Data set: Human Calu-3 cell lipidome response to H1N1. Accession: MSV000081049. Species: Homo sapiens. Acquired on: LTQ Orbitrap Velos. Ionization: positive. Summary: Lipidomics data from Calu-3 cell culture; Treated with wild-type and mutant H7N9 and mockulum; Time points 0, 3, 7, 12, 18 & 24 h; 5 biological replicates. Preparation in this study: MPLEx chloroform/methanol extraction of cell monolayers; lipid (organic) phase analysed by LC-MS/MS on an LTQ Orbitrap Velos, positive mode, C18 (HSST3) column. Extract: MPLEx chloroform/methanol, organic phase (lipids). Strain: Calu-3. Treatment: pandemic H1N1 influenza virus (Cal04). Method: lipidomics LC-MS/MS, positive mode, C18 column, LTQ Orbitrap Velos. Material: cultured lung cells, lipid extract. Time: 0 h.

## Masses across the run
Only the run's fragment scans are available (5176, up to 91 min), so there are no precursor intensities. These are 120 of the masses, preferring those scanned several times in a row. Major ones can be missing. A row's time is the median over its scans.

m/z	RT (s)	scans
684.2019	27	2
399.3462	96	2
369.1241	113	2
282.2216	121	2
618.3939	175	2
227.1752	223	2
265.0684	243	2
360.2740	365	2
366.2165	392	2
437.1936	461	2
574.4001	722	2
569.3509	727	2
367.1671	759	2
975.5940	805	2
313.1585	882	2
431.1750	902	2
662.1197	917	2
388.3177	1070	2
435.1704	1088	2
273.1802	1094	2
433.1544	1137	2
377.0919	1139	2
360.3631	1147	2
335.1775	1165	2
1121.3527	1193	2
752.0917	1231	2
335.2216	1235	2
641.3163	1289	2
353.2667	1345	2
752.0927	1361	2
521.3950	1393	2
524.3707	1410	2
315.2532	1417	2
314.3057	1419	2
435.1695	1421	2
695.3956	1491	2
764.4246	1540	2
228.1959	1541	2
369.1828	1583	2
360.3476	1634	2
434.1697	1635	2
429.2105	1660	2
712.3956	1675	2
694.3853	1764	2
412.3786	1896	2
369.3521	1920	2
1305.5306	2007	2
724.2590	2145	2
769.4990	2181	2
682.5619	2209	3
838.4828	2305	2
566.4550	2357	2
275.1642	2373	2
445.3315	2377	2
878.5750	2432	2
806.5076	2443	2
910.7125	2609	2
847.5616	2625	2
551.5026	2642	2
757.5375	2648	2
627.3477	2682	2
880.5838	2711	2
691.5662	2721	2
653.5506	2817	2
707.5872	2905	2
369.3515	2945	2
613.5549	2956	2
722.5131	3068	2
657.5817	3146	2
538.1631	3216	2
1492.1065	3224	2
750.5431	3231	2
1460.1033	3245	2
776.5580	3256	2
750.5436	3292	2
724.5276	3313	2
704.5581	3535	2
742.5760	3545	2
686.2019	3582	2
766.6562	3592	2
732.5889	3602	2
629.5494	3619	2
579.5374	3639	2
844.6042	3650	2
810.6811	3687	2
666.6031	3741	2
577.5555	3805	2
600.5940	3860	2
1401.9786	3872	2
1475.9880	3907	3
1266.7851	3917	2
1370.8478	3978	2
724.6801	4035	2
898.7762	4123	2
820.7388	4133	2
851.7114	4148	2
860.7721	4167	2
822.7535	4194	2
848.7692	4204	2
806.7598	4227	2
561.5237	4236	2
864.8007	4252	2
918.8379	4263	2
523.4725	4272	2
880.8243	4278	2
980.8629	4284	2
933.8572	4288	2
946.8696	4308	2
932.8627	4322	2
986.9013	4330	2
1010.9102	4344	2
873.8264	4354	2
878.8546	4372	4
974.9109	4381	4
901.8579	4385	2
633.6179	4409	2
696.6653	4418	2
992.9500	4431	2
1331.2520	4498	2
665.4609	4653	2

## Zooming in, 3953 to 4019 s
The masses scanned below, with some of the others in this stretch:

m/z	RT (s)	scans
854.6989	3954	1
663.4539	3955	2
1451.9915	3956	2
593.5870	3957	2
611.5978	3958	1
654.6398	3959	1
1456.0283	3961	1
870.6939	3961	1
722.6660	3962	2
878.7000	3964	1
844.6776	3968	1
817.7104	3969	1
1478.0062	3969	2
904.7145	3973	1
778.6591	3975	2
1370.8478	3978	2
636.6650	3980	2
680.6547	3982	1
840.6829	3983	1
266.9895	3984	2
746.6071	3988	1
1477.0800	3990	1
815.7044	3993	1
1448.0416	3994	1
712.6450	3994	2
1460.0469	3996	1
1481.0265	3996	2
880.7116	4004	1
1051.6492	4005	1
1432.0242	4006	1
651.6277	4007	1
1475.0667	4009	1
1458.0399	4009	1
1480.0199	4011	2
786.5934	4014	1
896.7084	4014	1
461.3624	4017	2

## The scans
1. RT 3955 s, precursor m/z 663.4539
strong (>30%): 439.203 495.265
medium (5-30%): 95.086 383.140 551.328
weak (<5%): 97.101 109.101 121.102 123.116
[M+H]+ of C42H63O4P; probably Tris(2,4-di-tert-butylphenyl)phosphate, CC(C)(C)c1ccc(OP(=O)(Oc2ccc(C(C)(C)C)cc2C(C)(C)C)Oc2ccc(C(C)(C)C)cc2C(C)(C)C)c(C(C)(C)C)c1 or a near isomer. Estimated probability 0.83. Likely class: Organic phosphoric acids and derivatives.
Fragment ions:
  95.086 C7H11+
  383.140 C22H24O4P+
  439.203 C26H32O4P+
  495.265 C30H40O4P+
  551.328 C34H48O4P+
Structure candidates for C42H63O4P [M+H]+, most likely first:
  Tris(2,4-di-tert-butylphenyl)phosphate, CC(C)(C)c1ccc(OP(=O)(Oc2ccc(C(C)(C)C)cc2C(C)(C)C)Oc2ccc(C(C)(C)C)cc2C(C)(C)C)c(C(C)(C)C)c1 0.43
  tris(3,5-ditert-butylphenyl) phosphate, CC(C)(C)c1cc(OP(=O)(Oc2cc(C(C)(C)C)cc(C(C)(C)C)c2)Oc2cc(C(C)(C)C)cc(C(C)(C)C)c2)cc(C(C)(C)C)c1 0.03
  not listed 0.54

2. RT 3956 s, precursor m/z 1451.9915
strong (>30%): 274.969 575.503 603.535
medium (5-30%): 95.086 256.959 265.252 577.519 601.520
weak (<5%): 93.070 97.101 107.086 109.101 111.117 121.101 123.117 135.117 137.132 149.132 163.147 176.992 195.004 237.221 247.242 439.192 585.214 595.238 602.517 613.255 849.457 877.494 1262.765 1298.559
C79H146NaO17P2+; most likely C79H146O17P2 as [M+Na]+. No structure assigned. Estimated probability 0.79. Likely class: Glycerophospholipids.
Fragment ions:
  95.086 C7H11+
  109.101 C8H13+
  121.101 C9H13+
  256.959 C3H8NaO8P2+
  265.252 C18H33O+
  274.969 C3H10NaO9P2+

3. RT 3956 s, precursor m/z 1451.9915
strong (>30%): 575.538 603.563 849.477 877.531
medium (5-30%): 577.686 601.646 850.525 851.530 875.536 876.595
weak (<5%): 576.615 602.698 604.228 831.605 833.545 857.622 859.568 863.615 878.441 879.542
Ion formula probably C79H146NaO17P2+. This scan alone may not settle the call. Some main peaks are unassigned, so the spectrum may be mixed.

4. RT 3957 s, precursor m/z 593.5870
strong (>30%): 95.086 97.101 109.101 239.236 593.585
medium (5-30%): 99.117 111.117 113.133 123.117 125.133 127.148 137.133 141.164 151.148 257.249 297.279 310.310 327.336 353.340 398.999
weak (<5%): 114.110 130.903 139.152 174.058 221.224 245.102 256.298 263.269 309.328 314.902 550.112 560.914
Candidate ion formulas, none certain: C39H77O3+, score 0.78. The first would be C39H76O3 as [M+H]+. Assuming C39H77O3+: peaks explained: 353.340 C23H45O2+, 297.279 C19H37O2+, 239.236 C16H31O+, 151.148 C11H19+, 141.164 C10H21+, 137.133 C10H17+, 127.148 C9H19+, 125.133 C9H17+, 123.117 C9H15+, 113.133 C8H17+, 111.117 C8H15+, 109.101 C8H13+, 99.117 C7H15+, 97.101 C7H13+, 95.086 C7H11+.

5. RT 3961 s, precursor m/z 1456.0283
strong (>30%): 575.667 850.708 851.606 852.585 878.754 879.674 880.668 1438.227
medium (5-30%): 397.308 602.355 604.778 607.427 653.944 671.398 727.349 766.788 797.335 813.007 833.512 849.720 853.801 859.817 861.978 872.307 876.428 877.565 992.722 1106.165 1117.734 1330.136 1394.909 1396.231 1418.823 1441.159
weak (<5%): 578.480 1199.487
Ion formula probably C81H149O17P2+. Another ion of the same compound would help confirm this. Some main peaks are unassigned, so the spectrum may be mixed.

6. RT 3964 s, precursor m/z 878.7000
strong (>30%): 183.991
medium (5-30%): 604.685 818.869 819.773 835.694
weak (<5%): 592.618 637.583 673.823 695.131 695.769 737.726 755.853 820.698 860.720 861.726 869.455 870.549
Tentatively the lipid PC 44:3 (C52H98NO8P, [M+H-H2O]+). Estimated probability 0.51.
Fragment ions:
  183.991 C7H5O4P+•
  835.694 C51H96O6P+ (loss of HNCO)

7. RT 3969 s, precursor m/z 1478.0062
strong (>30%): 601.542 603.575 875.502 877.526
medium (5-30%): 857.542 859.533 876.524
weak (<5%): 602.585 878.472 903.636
Ion formula probably C81H148NaO17P2+. This scan alone may not settle the call. Some main peaks are unassigned, so the spectrum may be mixed.

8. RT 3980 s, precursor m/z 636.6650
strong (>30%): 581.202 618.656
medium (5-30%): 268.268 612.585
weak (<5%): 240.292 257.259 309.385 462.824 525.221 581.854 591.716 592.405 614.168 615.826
Ion formula probably C42H86NO2+.

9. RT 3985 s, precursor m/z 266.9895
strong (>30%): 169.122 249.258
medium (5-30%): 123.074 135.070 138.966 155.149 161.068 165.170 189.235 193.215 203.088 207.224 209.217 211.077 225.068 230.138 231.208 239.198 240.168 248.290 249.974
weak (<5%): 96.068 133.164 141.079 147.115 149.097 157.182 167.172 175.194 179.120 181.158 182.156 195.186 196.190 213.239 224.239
Likely inorganic or metal-containing ion. This scan alone may not settle the call. Estimated probability 0.78.

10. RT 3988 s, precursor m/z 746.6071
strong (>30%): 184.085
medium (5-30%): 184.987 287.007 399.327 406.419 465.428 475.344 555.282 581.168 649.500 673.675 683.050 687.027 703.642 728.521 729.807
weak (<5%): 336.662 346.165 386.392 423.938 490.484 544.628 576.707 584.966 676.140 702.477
Ion formula probably C42H85NO7P+. This scan alone may not settle the call.

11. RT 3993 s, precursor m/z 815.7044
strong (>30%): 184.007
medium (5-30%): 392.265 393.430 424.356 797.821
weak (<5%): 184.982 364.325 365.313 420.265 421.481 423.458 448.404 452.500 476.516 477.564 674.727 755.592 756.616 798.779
Ion formula probably C47H96N2O6P+. This scan alone may not settle the call.

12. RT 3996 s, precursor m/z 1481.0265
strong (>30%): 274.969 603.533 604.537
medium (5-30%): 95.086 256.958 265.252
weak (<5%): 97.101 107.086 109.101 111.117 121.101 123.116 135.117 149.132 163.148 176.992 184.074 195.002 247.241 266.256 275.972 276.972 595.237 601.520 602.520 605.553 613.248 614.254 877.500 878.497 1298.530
Tentatively the lipid CL 72:4 (C81H150O17P2, [M+Na]+). What was isolated is the M+1 isotope of that ion. Estimated probability 0.51.

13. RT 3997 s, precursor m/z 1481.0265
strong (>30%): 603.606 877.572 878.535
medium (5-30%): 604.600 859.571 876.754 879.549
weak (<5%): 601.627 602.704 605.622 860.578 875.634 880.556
Ion formula probably C81H150NaO17P2+. What was isolated is the M+1 isotope of that ion.

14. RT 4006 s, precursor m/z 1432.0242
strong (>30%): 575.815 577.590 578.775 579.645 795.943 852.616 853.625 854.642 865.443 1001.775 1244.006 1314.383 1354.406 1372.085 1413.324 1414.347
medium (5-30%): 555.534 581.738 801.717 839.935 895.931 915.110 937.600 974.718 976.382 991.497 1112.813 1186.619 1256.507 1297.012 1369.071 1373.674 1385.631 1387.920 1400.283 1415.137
Ion formula probably C77H150NaO17P2+. Some main peaks are unassigned, so the spectrum may be mixed.

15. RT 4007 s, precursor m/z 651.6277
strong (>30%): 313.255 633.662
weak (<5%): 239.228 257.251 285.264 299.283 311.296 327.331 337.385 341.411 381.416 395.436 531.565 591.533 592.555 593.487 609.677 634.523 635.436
Ion formula C42H83O4+; adduct and structure open. This scan alone may not settle the call. Some main peaks are unassigned, so the spectrum may be mixed.

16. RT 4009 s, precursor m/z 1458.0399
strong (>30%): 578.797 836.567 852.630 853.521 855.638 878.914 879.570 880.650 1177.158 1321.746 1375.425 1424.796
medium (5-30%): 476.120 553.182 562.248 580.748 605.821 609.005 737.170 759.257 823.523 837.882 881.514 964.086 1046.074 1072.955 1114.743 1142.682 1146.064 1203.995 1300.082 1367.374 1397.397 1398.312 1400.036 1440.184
Ion formula probably C81H151O17P2+. Another ion of the same compound would help confirm this. Some main peaks are unassigned, so the spectrum may be mixed.

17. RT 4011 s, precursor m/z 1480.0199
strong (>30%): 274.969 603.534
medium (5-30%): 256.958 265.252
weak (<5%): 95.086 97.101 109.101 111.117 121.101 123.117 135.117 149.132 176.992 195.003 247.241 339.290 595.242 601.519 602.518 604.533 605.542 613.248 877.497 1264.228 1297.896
C81H150NaO17P2+; most likely C81H150O17P2 as [M+Na]+. No structure assigned. Estimated probability 0.74. Likely class: Glycerophospholipids.
Fragment ions:
  95.086 C7H11+
  256.958 C3H8NaO8P2+
  265.252 C18H33O+
  274.969 C3H10NaO9P2+

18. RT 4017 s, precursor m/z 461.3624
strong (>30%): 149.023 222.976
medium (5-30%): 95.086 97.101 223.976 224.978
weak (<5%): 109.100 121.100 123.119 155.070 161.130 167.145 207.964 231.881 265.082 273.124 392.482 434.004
Ion formula probably C29H49O4+. This scan alone may not settle the call. Estimated probability 0.70.
Fragment ions:
  95.086 C7H11+
  97.101 C7H13+
  109.100 C8H13+
  149.023 C8H5O3+
Structure candidates for C29H48O4 [M+H]+, most likely first:
  1-O-decyl 2-O-undecyl benzene-1,2-dicarboxylate, CCCCCCCCCCCOC(=O)c1ccccc1C(=O)OCCCCCCCCCC 0.11
  not listed 0.89

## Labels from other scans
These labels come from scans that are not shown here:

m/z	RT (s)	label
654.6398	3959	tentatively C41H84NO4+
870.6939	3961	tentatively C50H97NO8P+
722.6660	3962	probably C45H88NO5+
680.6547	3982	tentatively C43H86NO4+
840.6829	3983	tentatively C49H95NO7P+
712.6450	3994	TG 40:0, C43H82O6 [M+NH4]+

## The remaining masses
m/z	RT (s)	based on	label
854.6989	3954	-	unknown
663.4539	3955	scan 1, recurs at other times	likely Tris(2,4-di-tert-butylphenyl)phosphate or an isomer, C42H63O4P [M+H]+, usually a lab contaminant (perhaps background, or a peak's tail)
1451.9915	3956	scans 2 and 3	probably C79H146O17P2 [M+Na]+
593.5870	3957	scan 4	unknown
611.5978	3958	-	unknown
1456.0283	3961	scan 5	tentatively C81H149O17P2+ (the spectrum may be mixed)
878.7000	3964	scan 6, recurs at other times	tentatively PC 44:3, C52H98NO8P [M+H-H2O]+ (perhaps background, or a peak's tail)
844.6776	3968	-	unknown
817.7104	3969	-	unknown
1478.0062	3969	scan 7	tentatively C81H148NaO17P2+ (the spectrum may be mixed)
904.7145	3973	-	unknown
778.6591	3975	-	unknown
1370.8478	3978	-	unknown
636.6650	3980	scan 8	tentatively C42H86NO2+
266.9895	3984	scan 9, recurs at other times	probably an inorganic or metal-containing ion (perhaps background, or a peak's tail)
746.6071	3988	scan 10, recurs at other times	tentatively C42H85NO7P+ (perhaps background, or a peak's tail)
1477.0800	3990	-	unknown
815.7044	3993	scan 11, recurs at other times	tentatively C47H96N2O6P+ (perhaps background, or a peak's tail)
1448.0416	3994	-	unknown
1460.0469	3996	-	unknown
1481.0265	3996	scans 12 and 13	perhaps an isotope peak of C81H150NaO17P2+
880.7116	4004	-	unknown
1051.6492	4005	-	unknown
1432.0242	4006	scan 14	tentatively C77H150NaO17P2+ (the spectrum may be mixed)
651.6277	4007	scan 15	probably C42H83O4+ (the spectrum may be mixed)
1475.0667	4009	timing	probably [M+NH4]+ of the molecule that gives 1480.0199 (C81H150O17P2)
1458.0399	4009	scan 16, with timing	probably [M+H]+ of the molecule that gives 1480.0199 (C81H150O17P2)
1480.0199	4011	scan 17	probably C81H150O17P2 [M+Na]+
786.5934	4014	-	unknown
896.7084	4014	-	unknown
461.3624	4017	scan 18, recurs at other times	tentatively C29H49O4+ (perhaps background, or a peak's tail)

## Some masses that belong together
- At 4011 s, 3 masses probably come from one molecule, C81H150O17P2: 1480.0199 [M+Na]+, 1458.0399 [M+H]+ and 1475.0667 [M+NH4]+.